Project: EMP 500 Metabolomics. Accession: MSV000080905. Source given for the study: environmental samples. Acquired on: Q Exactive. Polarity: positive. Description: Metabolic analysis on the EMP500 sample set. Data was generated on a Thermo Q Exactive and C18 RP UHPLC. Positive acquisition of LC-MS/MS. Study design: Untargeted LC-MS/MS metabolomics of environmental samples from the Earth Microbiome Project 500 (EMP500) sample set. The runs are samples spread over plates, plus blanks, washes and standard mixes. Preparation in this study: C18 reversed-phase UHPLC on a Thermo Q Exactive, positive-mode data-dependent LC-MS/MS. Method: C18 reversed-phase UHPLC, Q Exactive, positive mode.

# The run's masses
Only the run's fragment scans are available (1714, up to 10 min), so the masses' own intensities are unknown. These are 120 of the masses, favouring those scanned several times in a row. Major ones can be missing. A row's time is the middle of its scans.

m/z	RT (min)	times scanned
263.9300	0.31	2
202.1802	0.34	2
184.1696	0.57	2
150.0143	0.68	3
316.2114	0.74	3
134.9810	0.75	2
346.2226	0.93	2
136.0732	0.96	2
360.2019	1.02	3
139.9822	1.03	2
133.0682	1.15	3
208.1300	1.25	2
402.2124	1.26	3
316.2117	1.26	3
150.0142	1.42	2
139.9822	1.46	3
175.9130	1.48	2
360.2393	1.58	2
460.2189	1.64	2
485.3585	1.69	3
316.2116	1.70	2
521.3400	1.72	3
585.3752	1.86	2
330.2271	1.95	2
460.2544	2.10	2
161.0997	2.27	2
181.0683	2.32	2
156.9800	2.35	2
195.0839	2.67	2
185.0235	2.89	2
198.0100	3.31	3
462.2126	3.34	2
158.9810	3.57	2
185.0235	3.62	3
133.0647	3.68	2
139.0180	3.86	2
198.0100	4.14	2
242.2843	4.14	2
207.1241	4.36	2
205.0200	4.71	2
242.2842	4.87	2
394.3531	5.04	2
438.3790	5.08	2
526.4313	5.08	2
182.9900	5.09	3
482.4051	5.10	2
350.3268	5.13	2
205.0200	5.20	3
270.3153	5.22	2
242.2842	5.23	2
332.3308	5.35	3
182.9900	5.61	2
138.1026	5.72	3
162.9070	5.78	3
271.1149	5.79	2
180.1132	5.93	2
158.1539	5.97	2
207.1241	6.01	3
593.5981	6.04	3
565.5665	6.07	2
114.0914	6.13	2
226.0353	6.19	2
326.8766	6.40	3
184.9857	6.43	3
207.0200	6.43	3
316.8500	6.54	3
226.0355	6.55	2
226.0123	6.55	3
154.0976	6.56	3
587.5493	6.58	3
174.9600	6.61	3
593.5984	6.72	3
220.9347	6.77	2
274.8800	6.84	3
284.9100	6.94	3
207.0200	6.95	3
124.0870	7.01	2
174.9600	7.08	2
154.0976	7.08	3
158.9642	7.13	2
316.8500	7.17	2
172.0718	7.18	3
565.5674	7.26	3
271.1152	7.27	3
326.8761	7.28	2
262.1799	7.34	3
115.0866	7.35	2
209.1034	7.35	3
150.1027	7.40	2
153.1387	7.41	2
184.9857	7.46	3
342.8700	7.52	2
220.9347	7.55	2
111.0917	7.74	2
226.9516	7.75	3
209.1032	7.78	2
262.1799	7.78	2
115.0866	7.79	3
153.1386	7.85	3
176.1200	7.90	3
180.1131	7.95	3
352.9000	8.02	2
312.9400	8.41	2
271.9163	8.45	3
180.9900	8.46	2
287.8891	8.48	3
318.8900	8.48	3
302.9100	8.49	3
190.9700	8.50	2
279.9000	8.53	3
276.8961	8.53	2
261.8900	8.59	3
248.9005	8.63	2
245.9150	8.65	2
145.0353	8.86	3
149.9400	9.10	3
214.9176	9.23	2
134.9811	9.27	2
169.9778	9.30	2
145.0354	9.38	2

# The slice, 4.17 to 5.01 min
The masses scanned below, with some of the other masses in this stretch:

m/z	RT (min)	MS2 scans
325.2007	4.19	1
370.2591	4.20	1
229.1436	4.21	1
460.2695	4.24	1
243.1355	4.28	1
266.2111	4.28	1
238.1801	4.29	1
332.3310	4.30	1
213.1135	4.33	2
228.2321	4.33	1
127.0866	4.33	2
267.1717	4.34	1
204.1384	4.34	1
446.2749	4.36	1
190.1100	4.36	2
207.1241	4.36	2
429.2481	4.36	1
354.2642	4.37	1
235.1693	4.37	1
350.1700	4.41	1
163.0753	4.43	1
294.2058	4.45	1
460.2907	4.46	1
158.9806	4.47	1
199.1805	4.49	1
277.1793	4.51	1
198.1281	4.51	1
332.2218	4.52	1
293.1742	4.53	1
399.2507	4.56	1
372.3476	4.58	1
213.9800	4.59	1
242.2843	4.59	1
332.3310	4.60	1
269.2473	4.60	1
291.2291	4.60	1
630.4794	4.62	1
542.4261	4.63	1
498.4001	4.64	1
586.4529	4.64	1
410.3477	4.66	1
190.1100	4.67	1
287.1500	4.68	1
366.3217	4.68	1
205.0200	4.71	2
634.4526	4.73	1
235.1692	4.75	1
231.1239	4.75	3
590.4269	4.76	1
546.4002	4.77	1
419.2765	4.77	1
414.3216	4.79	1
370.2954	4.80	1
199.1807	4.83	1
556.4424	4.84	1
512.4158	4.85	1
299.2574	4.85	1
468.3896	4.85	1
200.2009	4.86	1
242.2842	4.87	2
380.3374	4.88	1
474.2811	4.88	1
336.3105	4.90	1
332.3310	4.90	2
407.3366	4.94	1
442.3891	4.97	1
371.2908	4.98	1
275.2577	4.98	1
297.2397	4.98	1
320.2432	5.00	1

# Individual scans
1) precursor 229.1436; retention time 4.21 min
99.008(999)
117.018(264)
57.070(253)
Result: Ion C12H21O4+, likely [M+H]+ of C12H20O4; structure open. Class: Fatty Acyls.
Peaks:
- m/z 57.070 C4H9+
- m/z 99.008 C4H3O3+
- m/z 117.018 C4H5O4+

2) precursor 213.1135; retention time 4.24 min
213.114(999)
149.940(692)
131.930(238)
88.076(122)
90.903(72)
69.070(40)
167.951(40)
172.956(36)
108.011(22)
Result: Likely inorganic or metal-containing ion.

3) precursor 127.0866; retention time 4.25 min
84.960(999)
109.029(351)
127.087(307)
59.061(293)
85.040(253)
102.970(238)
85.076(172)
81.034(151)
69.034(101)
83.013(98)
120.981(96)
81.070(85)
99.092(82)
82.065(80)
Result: Ion C6H11N2O+, likely [M+H]+ of C6H10N2O; structure open.

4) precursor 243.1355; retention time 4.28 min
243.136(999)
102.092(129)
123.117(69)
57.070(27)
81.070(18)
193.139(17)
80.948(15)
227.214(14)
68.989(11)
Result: Ion formula C14H20NaO2+; adduct and structure open. Another ion of the same compound would help confirm this.

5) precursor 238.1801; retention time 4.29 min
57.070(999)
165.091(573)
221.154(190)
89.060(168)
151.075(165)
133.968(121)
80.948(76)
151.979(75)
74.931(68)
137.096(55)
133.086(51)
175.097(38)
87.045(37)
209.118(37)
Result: [M+NH4]+ of C14H20O2; best candidate, uncertain: 2,6-Di-tert-butyl-1,4-benzoquinone, CC(C)(C)C1=CC(=O)C=C(C(C)(C)C)C1=O.
Peaks:
- m/z 57.070 C4H9+
- m/z 137.096 C9H13O+
- m/z 151.075 C9H11O2+ (loss of C5H13N)
- m/z 165.091 C10H13O2+ (loss of C4H11N)
- m/z 221.154 C14H21O2+ (loss of NH3)
Possible structures for C14H20O2 [M+NH4]+ (probability):
- 2,6-Di-tert-butyl-1,4-benzoquinone, CC(C)(C)C1=CC(=O)C=C(C(C)(C)C)C1=O (0.60)
- CC(C)(C)C1=CC(=O)C(C(C)(C)C)=CC1=O (0.12)
- something else (0.28)

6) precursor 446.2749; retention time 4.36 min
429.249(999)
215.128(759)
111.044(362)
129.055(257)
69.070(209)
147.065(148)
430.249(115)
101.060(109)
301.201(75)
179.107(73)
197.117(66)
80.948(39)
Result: Ion formula C22H40NO8+; adduct and structure open.
Peaks:
- m/z 69.070 C5H9+
- m/z 101.060 C5H9O2+
- m/z 111.044 C6H7O2+
- m/z 129.055 C6H9O3+
- m/z 147.065 C6H11O4+
- m/z 179.107 C11H15O2+
- m/z 197.117 C11H17O3+
- m/z 215.128 C11H19O4+
- m/z 301.201 C16H29O5+
- m/z 429.249 C22H37O8+ (loss of NH3)

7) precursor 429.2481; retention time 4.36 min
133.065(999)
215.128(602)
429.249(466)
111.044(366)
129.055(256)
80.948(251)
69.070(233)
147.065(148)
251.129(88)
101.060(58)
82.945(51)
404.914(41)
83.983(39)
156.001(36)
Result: Ion formula C22H37O8+; adduct and structure open. Another ion of the same compound would help confirm this.
Peaks:
- m/z 69.070 C5H9+
- m/z 101.060 C5H9O2+
- m/z 111.044 C6H7O2+
- m/z 129.055 C6H9O3+
- m/z 133.065 C9H9O+
- m/z 147.065 C6H11O4+
- m/z 215.128 C11H19O4+
- m/z 251.129 C14H19O4+
- m/z 429.249 C22H37O8+ (precursor)

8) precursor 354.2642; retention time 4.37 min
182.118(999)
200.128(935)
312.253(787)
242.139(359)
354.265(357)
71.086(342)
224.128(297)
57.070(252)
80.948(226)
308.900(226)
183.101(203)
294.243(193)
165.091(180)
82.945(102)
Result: Ion formula C20H36NO4+; adduct and structure open.
Peaks:
- m/z 57.070 C4H9+
- m/z 71.086 C5H11+
- m/z 165.091 C10H13O2+
- m/z 182.118 C10H16NO2+
- m/z 183.101 C10H15O3+
- m/z 200.128 C10H18NO3+
- m/z 224.128 C12H18NO3+
- m/z 242.139 C12H20NO4+
- m/z 294.243 C18H32NO2+ (loss of C2H4O2)
- m/z 312.253 C18H34NO3+ (loss of C2H2O)
- m/z 354.265 C20H36NO4+ (precursor)

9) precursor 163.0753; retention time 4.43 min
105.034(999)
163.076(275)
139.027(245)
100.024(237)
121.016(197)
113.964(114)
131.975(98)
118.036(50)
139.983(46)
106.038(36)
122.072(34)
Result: Ion formula C10H11O2+; adduct and structure open.
Peaks:
- m/z 105.034 C7H5O+ (loss of C3H6O)
- m/z 163.076 C10H11O2+ (precursor)
Possible structures (probability):
- 3-hydroxypropyl benzoate, O=C(OCCCO)c1ccccc1 as [M+H-H2O]+ (0.05)
- Benzoylacetone, CC(=O)CC(=O)c1ccccc1 as [M+H]+ (0.05)
- Allyl benzoate, C=CCOC(=O)c1ccccc1 as [M+H]+ (0.04)
- something else (0.86)

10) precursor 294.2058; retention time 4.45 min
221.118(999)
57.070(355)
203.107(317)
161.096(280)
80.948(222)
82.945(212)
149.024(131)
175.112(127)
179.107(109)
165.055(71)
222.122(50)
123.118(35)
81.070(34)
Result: Ion formula C17H28NO3+; adduct and structure open.
Peaks:
- m/z 57.070 C4H9+
- m/z 149.024 C8H5O3+
- m/z 161.096 C11H13O+
- m/z 165.055 C9H9O3+
- m/z 175.112 C12H15O+
- m/z 179.107 C11H15O2+
- m/z 221.118 C13H17O3+ (loss of C4H11N)

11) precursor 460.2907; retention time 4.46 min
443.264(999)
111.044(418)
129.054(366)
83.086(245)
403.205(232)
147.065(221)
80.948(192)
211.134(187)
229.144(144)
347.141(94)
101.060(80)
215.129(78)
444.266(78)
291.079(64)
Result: Ion C23H42NO8+, likely [M+NH4]+ of C23H38O8; structure open.
Peaks:
- m/z 83.086 C6H11+
- m/z 101.060 C5H9O2+
- m/z 111.044 C6H7O2+
- m/z 129.054 C6H9O3+
- m/z 147.065 C6H11O4+
- m/z 211.134 C12H19O3+
- m/z 215.129 C11H19O4+
- m/z 229.144 C12H21O4+
- m/z 443.264 C23H39O8+ (loss of NH3)
Possible structures for C23H38O8 [M+NH4]+ (probability):
- CC1(C)COC(=O)CCCCC(=O)OCCCCCCOC(=O)CCCCC(=O)OC1 (0.26)
- CC1(C)CCOC(=O)CCCCC(=O)OCC(C)(C)COC(=O)CCCCC(=O)OC1 (in silico) (0.12)
- something else (0.62)

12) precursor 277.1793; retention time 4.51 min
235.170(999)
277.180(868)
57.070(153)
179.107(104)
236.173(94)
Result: [M+H]+ of C17H24O3; a weak lead is (2,6-ditert-butyl-4-formylphenyl) acetate, CC(=O)Oc1c(C(C)(C)C)cc(C=O)cc1C(C)(C)C or something close to it.
Peaks:
- m/z 57.070 C4H9+
- m/z 179.107 C11H15O2+ (loss of C6H10O)
- m/z 235.170 C15H23O2+ (loss of C2H2O)
- m/z 277.180 C17H25O3+ (precursor)
Possible structures for C17H24O3 [M+H]+ (probability):
- (2,6-ditert-butyl-4-formylphenyl) acetate, CC(=O)Oc1c(C(C)(C)C)cc(C=O)cc1C(C)(C)C (0.27)
- (2,4-ditert-butyl-6-formylphenyl) acetate, CC(=O)Oc1c(C=O)cc(C(C)(C)C)cc1C(C)(C)C (0.05)
- (3,6-ditert-butyl-2-formylphenyl) acetate, CC(=O)Oc1c(C(C)(C)C)ccc(C(C)(C)C)c1C=O (0.03)
- CC(=O)OC=C1C=C(C(C)(C)C)C(=O)C(C(C)(C)C)=C1 (0.03)
- something else (0.62)

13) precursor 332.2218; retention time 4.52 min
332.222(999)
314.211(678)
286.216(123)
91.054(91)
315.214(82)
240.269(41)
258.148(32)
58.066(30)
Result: Tentative composition C20H30NO3+.
Peaks:
- m/z 58.066 C3H8N+
- m/z 91.054 C7H7+
- m/z 258.148 C16H20NO2+ (loss of C4H10O)
- m/z 286.216 C19H28NO+ (loss of CH2O2)
- m/z 314.211 C20H28NO2+ (loss of H2O)
- m/z 332.222 C20H30NO3+ (precursor)

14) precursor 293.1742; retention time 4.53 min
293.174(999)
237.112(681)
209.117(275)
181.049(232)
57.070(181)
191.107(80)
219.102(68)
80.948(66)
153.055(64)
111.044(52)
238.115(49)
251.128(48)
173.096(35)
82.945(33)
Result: Ion C17H25O4+, likely [M+H]+ of C17H24O4; structure open.
Peaks:
- m/z 57.070 C4H9+
- m/z 111.044 C6H7O2+
- m/z 153.055 C8H9O3+
- m/z 173.096 C12H13O+
- m/z 181.049 C9H9O4+
- m/z 191.107 C12H15O2+
- m/z 209.117 C12H17O3+ (loss of C5H8O)
- m/z 219.102 C13H15O3+ (loss of C4H10O)
- m/z 237.112 C13H17O4+ (loss of C4H8)
- m/z 251.128 C14H19O4+ (loss of C3H6)
- m/z 293.174 C17H25O4+ (precursor)

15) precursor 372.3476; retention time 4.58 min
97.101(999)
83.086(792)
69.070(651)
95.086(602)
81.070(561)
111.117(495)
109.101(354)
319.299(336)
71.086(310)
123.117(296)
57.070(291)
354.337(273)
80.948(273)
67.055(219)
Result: Ion formula C22H46NO3+; adduct and structure open.
Peaks:
- m/z 57.070 C4H9+
- m/z 67.055 C5H7+
- m/z 69.070 C5H9+
- m/z 71.086 C5H11+
- m/z 81.070 C6H9+
- m/z 83.086 C6H11+
- m/z 95.086 C7H11+
- m/z 97.101 C7H13+
- m/z 109.101 C8H13+
- m/z 111.117 C8H15+
- m/z 123.117 C9H15+
- m/z 319.299 C22H39O+ (loss of 2 H2O + NH3)
- m/z 354.337 C22H44NO2+ (loss of H2O)

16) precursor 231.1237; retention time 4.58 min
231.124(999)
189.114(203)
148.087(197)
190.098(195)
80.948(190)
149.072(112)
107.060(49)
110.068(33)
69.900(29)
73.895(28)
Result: Ion formula C12H15N4O+; adduct and structure open.
Peaks:
- m/z 107.060 C6H7N2+
- m/z 148.087 C8H10N3+ (loss of C4H5NO)
- m/z 149.072 C8H9N2O+ (loss of C4H6N2)
- m/z 189.114 C10H13N4+ (loss of C2H2O)
- m/z 190.098 C10H12N3O+ (loss of C2H3N)
- m/z 231.124 C12H15N4O+ (precursor)

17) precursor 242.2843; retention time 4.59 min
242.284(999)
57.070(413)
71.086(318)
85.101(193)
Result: Ion formula C16H36N+; adduct and structure open. Class: Organonitrogen compounds.
Peaks:
- m/z 57.070 C4H9+
- m/z 71.086 C5H11+
- m/z 85.101 C6H13+
- m/z 242.284 C16H36N+ (precursor)

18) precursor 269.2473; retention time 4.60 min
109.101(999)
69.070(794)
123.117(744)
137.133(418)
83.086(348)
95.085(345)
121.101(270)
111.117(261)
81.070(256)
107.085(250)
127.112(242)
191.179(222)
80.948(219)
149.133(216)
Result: Ion C17H33O2+, likely [M+H]+ of C17H32O2; structure open.
Peaks:
- m/z 69.070 C5H9+
- m/z 81.070 C6H9+
- m/z 83.086 C6H11+
- m/z 95.085 C7H11+
- m/z 107.085 C8H11+
- m/z 109.101 C8H13+
- m/z 111.117 C8H15+
- m/z 121.101 C9H13+
- m/z 123.117 C9H15+
- m/z 127.112 C8H15O+
- m/z 137.133 C10H17+
- m/z 191.179 C14H23+
Possible structures for C17H32O2 [M+H]+ (probability):
- CC(O)CC1C(C)(O)CCC2C(C)(C)CCCC21C (0.16)
- something else (0.84)

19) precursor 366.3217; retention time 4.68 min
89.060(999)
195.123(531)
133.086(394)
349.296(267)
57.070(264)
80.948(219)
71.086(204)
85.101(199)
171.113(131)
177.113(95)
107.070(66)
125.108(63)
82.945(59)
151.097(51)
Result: Ion C19H44NO5+, likely [M+NH4]+ of C19H40O5; structure open. Class: Organooxygen compounds.
Peaks:
- m/z 57.070 C4H9+
- m/z 71.086 C5H11+
- m/z 85.101 C6H13+
- m/z 107.070 C4H11O3+
- m/z 151.097 C6H15O4+
- m/z 195.123 C8H19O5+
- m/z 349.296 C19H41O5+ (loss of NH3)
Possible structures for C19H40O5 [M+NH4]+ (probability):
- 2-[2-[2-(2-undecoxyethoxy)ethoxy]ethoxy]ethanol, CCCCCCCCCCCOCCOCCOCCOCCO (0.50)
- 2-[2-[2-[2-(9-methyldecoxy)ethoxy]ethoxy]ethoxy]ethanol, CC(C)CCCCCCCCOCCOCCOCCOCCO (0.04)
- something else (0.46)

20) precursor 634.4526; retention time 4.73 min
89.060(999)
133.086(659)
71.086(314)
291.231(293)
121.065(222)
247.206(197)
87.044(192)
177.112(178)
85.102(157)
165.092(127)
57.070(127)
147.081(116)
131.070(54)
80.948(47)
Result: Level 2: Nonoxynol-9 | C33H60O10 | [M+NH4]+ | CCCCCCCCCc1ccc(OCCOCCOCCOCCOCCOCCOCCOCCOCCO)cc1. (Benzenoids / Phenol ethers).
Peaks:
- m/z 57.070 C4H9+ (*CCCC)
- m/z 71.086 C5H11+ (*CCCCC)
- m/z 85.102 C6H13+ (*CCCCCC)
- m/z 87.044 C4H7O2+
- m/z 89.060 C4H9O2+ (*CCOCCO)
- m/z 121.065 C8H9O+
- m/z 131.070 C6H11O3+
- m/z 133.086 C6H13O3+ (*CCOCCOCCO)
- m/z 147.081 C10H11O+
- m/z 165.092 C10H13O2+
- m/z 177.112 C8H17O4+ (*CCOCCOCCOCCO)
- m/z 247.206 C17H27O+ (*CCOc1ccc(CCCCCCCCC)cc1)
- m/z 291.231 C19H31O2+ (*CCOCCOc1ccc(CCCCCCCCC)cc1)

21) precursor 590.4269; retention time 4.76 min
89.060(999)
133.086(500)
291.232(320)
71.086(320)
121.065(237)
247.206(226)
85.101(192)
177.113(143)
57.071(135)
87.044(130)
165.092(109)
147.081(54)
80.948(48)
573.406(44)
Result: Ion C31H60NO9+, likely [M+NH4]+ of C31H56O9; structure open. Class: Phenol ethers.
Peaks:
- m/z 57.071 C4H9+
- m/z 71.086 C5H11+
- m/z 85.101 C6H13+
- m/z 87.044 C4H7O2+
- m/z 121.065 C8H9O+
- m/z 147.081 C10H11O+
- m/z 165.092 C10H13O2+
- m/z 247.206 C17H27O+
- m/z 291.232 C19H31O2+
Possible structures for C31H56O9 [M+NH4]+ (probability):
- CCCCCCCCCc1ccc(OCCOCCOCCOCCOCCOCCOCCOCCO)cc1 (0.42)
- CCCCCCC(C)(C)c1ccc(OCCOCCOCCOCCOCCOCCOCCOCCO)cc1 (0.07)
- CCC(C)CCC(CC)c1ccc(OCCOCCOCCOCCOCCOCCOCCOCCO)cc1 (0.03)
- something else (0.48)

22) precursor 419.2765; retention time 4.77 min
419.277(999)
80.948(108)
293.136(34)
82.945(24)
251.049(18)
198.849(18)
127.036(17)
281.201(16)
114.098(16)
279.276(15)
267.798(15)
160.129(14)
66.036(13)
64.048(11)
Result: Tentative composition C23H40NaO5+. This scan alone may not settle the call.

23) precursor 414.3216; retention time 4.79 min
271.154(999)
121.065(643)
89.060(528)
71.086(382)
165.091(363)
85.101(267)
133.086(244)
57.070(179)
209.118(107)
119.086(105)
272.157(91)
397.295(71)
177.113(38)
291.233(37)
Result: [M+NH4]+ of C23H40O5; a weak lead is nonoxynol 4, CCCCCCCCCc1ccc(OCCOCCOCCOCCO)cc1 or something close to it.
Peaks:
- m/z 57.070 C4H9+
- m/z 71.086 C5H11+
- m/z 85.101 C6H13+
- m/z 119.086 C9H11+
- m/z 121.065 C8H9O+
- m/z 165.091 C10H13O2+
- m/z 209.118 C12H17O3+
- m/z 271.154 C14H23O5+
- m/z 397.295 C23H41O5+ (loss of NH3)

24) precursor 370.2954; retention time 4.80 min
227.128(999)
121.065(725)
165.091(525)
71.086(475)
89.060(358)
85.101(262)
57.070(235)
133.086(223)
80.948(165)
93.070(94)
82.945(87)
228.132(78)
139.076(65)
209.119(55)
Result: Ion C21H40NO4+, likely [M+NH4]+ of C21H36O4; structure open. Class: Phenol ethers.
Peaks:
- m/z 57.070 C4H9+
- m/z 71.086 C5H11+
- m/z 85.101 C6H13+
- m/z 93.070 C7H9+
- m/z 121.065 C8H9O+
- m/z 139.076 C8H11O2+
- m/z 165.091 C10H13O2+
- m/z 227.128 C12H19O4+
Possible structures for C21H36O4 [M+NH4]+ (probability):
- CCCCCCC(C)(C)c1ccc(OCCOCCOCCO)cc1 (0.29)
- something else (0.71)

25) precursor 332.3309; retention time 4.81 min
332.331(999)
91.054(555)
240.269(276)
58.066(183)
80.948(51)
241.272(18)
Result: Ion formula C23H42N+; adduct and structure open. Class: Benzene and substituted derivatives.
Peaks:
- m/z 58.066 C3H8N+
- m/z 91.054 C7H7+
- m/z 240.269 C16H34N+ (loss of C7H8)
- m/z 332.331 C23H42N+ (precursor)

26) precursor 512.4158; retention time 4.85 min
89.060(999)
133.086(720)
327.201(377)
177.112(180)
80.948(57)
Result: Ion C26H58NO8+, likely [M+NH4]+ of C26H54O8; structure open. Class: Organooxygen compounds.
Peaks:
- m/z 89.060 C4H9O2+
- m/z 133.086 C6H13O3+
- m/z 177.112 C8H17O4+
- m/z 327.201 C14H31O8+

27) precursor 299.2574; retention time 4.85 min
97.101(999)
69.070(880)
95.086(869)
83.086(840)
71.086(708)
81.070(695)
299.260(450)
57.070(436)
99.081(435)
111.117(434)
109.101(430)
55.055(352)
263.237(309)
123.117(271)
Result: Ion formula C18H35O3+; adduct and structure open.
Peaks:
- m/z 55.055 C4H7+
- m/z 57.070 C4H9+
- m/z 69.070 C5H9+
- m/z 71.086 C5H11+
- m/z 81.070 C6H9+
- m/z 83.086 C6H11+
- m/z 95.086 C7H11+
- m/z 97.101 C7H13+
- m/z 99.081 C6H11O+
- m/z 109.101 C8H13+
- m/z 111.117 C8H15+
- m/z 123.117 C9H15+
- m/z 263.237 C18H31O+ (loss of 2 H2O)
- m/z 299.260 C18H35O3+ (precursor)

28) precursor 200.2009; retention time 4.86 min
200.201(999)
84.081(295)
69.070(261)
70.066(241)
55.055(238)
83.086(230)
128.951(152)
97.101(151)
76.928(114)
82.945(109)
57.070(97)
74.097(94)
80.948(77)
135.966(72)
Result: Ion C12H26NO+, likely [M+H]+ of C12H25NO; structure open.
Peaks:
- m/z 55.055 C4H7+
- m/z 57.070 C4H9+
- m/z 69.070 C5H9+
- m/z 70.066 C4H8N+
- m/z 74.097 C4H12N+
- m/z 83.086 C6H11+
- m/z 84.081 C5H10N+
- m/z 97.101 C7H13+
- m/z 200.201 C12H26NO+ (precursor)

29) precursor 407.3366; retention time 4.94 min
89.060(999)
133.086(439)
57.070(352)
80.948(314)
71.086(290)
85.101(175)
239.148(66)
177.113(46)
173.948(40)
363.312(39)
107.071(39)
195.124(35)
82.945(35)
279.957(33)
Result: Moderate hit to Laureth-5, CCCCCCCCCCCCOCCOCCOCCOCCOCCO; C22H46O6 as [M+H]+. The formula is firmer than the structure. Chain isomers are possible. Class: Organic oxygen compounds / Organooxygen compounds.
Peaks:
- m/z 57.070 C4H9+
- m/z 71.086 C5H11+
- m/z 85.101 C6H13+

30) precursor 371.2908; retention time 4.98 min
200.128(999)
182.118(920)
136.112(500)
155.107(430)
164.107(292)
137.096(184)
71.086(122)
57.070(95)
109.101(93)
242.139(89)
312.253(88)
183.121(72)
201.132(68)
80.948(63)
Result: Ion C20H39N2O4+, likely [M+NH4]+ of C20H35NO4; structure open. Class: Fatty Acyls.
Peaks:
- m/z 57.070 C4H9+
- m/z 71.086 C5H11+
- m/z 109.101 C8H13+
- m/z 136.112 C9H14N+
- m/z 137.096 C9H13O+
- m/z 155.107 C9H15O2+
- m/z 164.107 C10H14NO+
- m/z 182.118 C10H16NO2+
- m/z 200.128 C10H18NO3+
- m/z 242.139 C12H20NO4+
- m/z 312.253 C18H34NO3+ (loss of C2H5NO)

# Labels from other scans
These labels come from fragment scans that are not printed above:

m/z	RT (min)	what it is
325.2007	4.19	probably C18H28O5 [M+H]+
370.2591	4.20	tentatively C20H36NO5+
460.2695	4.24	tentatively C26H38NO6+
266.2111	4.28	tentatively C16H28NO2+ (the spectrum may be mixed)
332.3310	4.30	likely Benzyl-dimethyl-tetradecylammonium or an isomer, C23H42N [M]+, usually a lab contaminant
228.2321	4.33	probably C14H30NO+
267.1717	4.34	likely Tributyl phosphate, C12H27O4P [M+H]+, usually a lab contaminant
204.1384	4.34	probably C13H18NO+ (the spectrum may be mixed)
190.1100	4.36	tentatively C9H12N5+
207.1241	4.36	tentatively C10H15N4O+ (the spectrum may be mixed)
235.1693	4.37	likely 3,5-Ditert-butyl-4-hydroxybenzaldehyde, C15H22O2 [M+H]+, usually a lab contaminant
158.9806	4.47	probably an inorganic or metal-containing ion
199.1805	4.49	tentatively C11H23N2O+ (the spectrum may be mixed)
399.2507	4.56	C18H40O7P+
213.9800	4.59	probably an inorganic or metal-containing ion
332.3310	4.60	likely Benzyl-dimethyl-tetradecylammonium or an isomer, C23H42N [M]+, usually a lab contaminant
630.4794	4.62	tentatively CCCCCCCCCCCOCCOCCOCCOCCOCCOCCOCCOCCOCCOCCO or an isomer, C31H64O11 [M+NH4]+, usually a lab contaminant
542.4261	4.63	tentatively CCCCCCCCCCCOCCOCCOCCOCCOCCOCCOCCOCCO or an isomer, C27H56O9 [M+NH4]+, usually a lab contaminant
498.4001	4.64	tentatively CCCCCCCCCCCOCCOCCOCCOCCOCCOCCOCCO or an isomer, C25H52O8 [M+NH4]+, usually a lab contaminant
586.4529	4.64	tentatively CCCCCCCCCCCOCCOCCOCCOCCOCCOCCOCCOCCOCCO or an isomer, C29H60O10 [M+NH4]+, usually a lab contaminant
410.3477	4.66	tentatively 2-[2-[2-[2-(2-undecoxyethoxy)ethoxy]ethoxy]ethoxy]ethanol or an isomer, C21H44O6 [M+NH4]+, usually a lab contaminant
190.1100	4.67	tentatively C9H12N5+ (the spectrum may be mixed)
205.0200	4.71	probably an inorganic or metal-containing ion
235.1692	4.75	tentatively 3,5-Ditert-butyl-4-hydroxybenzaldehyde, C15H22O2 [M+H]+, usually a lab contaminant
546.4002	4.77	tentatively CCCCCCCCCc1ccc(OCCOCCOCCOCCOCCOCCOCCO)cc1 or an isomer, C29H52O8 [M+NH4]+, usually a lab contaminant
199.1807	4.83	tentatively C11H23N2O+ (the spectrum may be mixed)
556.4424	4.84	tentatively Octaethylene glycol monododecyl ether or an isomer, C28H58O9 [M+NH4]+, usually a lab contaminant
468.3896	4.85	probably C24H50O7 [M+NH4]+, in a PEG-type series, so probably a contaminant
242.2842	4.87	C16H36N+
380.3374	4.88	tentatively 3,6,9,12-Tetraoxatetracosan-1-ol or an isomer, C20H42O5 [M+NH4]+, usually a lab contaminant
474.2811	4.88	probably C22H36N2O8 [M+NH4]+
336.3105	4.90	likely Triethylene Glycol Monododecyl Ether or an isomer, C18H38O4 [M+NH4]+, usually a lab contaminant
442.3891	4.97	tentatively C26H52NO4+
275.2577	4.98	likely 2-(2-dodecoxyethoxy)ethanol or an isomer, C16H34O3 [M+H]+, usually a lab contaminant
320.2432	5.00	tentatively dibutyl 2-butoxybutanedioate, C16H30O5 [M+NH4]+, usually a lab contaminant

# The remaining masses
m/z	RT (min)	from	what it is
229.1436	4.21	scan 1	probably C12H20O4 [M+H]+
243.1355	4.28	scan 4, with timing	probably [M+Na]+ of the molecule that gives 238.1801 (tentatively 2,6-Di-tert-butyl-1,4-benzoquinone), usually a lab contaminant
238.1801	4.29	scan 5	tentatively 2,6-Di-tert-butyl-1,4-benzoquinone, C14H20O2 [M+NH4]+, usually a lab contaminant
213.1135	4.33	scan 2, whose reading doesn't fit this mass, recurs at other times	unlabelled (perhaps background, or a peak's tail)
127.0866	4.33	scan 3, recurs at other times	probably C6H10N2O [M+H]+ (perhaps background, or a peak's tail)
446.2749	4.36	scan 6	C22H40NO8+
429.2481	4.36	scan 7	probably C22H37O8+
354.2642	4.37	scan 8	C20H36NO4+
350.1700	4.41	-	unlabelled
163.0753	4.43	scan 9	C10H11O2+
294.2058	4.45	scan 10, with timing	probably [M+NH4]+ of the molecule that gives 277.1793 (tentatively (2,6-ditert-butyl-4-formylphenyl) acetate or an isomer), usually a lab contaminant
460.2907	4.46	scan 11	probably C23H38O8 [M+NH4]+
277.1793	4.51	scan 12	tentatively (2,6-ditert-butyl-4-formylphenyl) acetate or an isomer, C17H24O3 [M+H]+, usually a lab contaminant
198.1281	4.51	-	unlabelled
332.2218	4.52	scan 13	tentatively C20H30NO3+
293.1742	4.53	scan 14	probably C17H24O4 [M+H]+
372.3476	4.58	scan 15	C22H46NO3+
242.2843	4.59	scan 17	C16H36N+
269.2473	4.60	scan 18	probably C17H32O2 [M+H]+
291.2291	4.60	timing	probably [M+Na]+ of the molecule that gives 269.2473 (C17H32O2)
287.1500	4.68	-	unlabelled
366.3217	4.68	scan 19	probably C19H40O5 [M+NH4]+, in a PEG-type series, so probably a contaminant
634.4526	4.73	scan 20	putatively Nonoxynol-9, C33H60O10 [M+NH4]+, usually a lab contaminant
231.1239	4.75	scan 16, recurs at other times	C12H15N4O+ (perhaps background, or a peak's tail)
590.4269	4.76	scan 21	probably C31H56O9 [M+NH4]+
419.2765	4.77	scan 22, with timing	probably [M+Na]+ of the molecule that gives 414.3216 (tentatively nonoxynol 4 or an isomer), usually a lab contaminant
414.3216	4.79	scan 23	tentatively nonoxynol 4 or an isomer, C23H40O5 [M+NH4]+, usually a lab contaminant
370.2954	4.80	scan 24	probably C21H36O4 [M+NH4]+
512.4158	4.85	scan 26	probably C26H54O8 [M+NH4]+, in a PEG-type series, so probably a contaminant
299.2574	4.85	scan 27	C18H35O3+
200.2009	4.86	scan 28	probably C12H25NO [M+H]+
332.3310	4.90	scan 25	C23H42N+
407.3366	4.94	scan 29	tentatively Laureth-5 or an isomer, C22H46O6 [M+H]+, usually a lab contaminant
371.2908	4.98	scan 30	probably C20H35NO4 [M+NH4]+
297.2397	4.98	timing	probably [M+Na]+ of the molecule that gives 275.2577 (likely 2-(2-dodecoxyethoxy)ethanol or an isomer), usually a lab contaminant

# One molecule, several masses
- At 4.29 min, 2 masses probably come from one molecule, tentatively 2,6-Di-tert-butyl-1,4-benzoquinone (C14H20O2), usually a lab contaminant: 238.1801 [M+NH4]+ and 243.1355 [M+Na]+.
- At 4.51 min, 2 masses probably come from one molecule, tentatively (2,6-ditert-butyl-4-formylphenyl) acetate or an isomer (C17H24O3), usually a lab contaminant: 277.1793 [M+H]+ and 294.2058 [M+NH4]+.
- At 4.60 min, 2 masses probably come from one molecule, C17H32O2: 269.2473 [M+H]+ and 291.2291 [M+Na]+.
- At 4.79 min, 2 masses probably come from one molecule, tentatively nonoxynol 4 or an isomer (C23H40O5), usually a lab contaminant: 414.3216 [M+NH4]+ and 419.2765 [M+Na]+.
- At 4.98 min, 2 masses probably come from one molecule, likely 2-(2-dodecoxyethoxy)ethanol or an isomer (C16H34O3), usually a lab contaminant: 275.2577 [M+H]+ and 297.2397 [M+Na]+.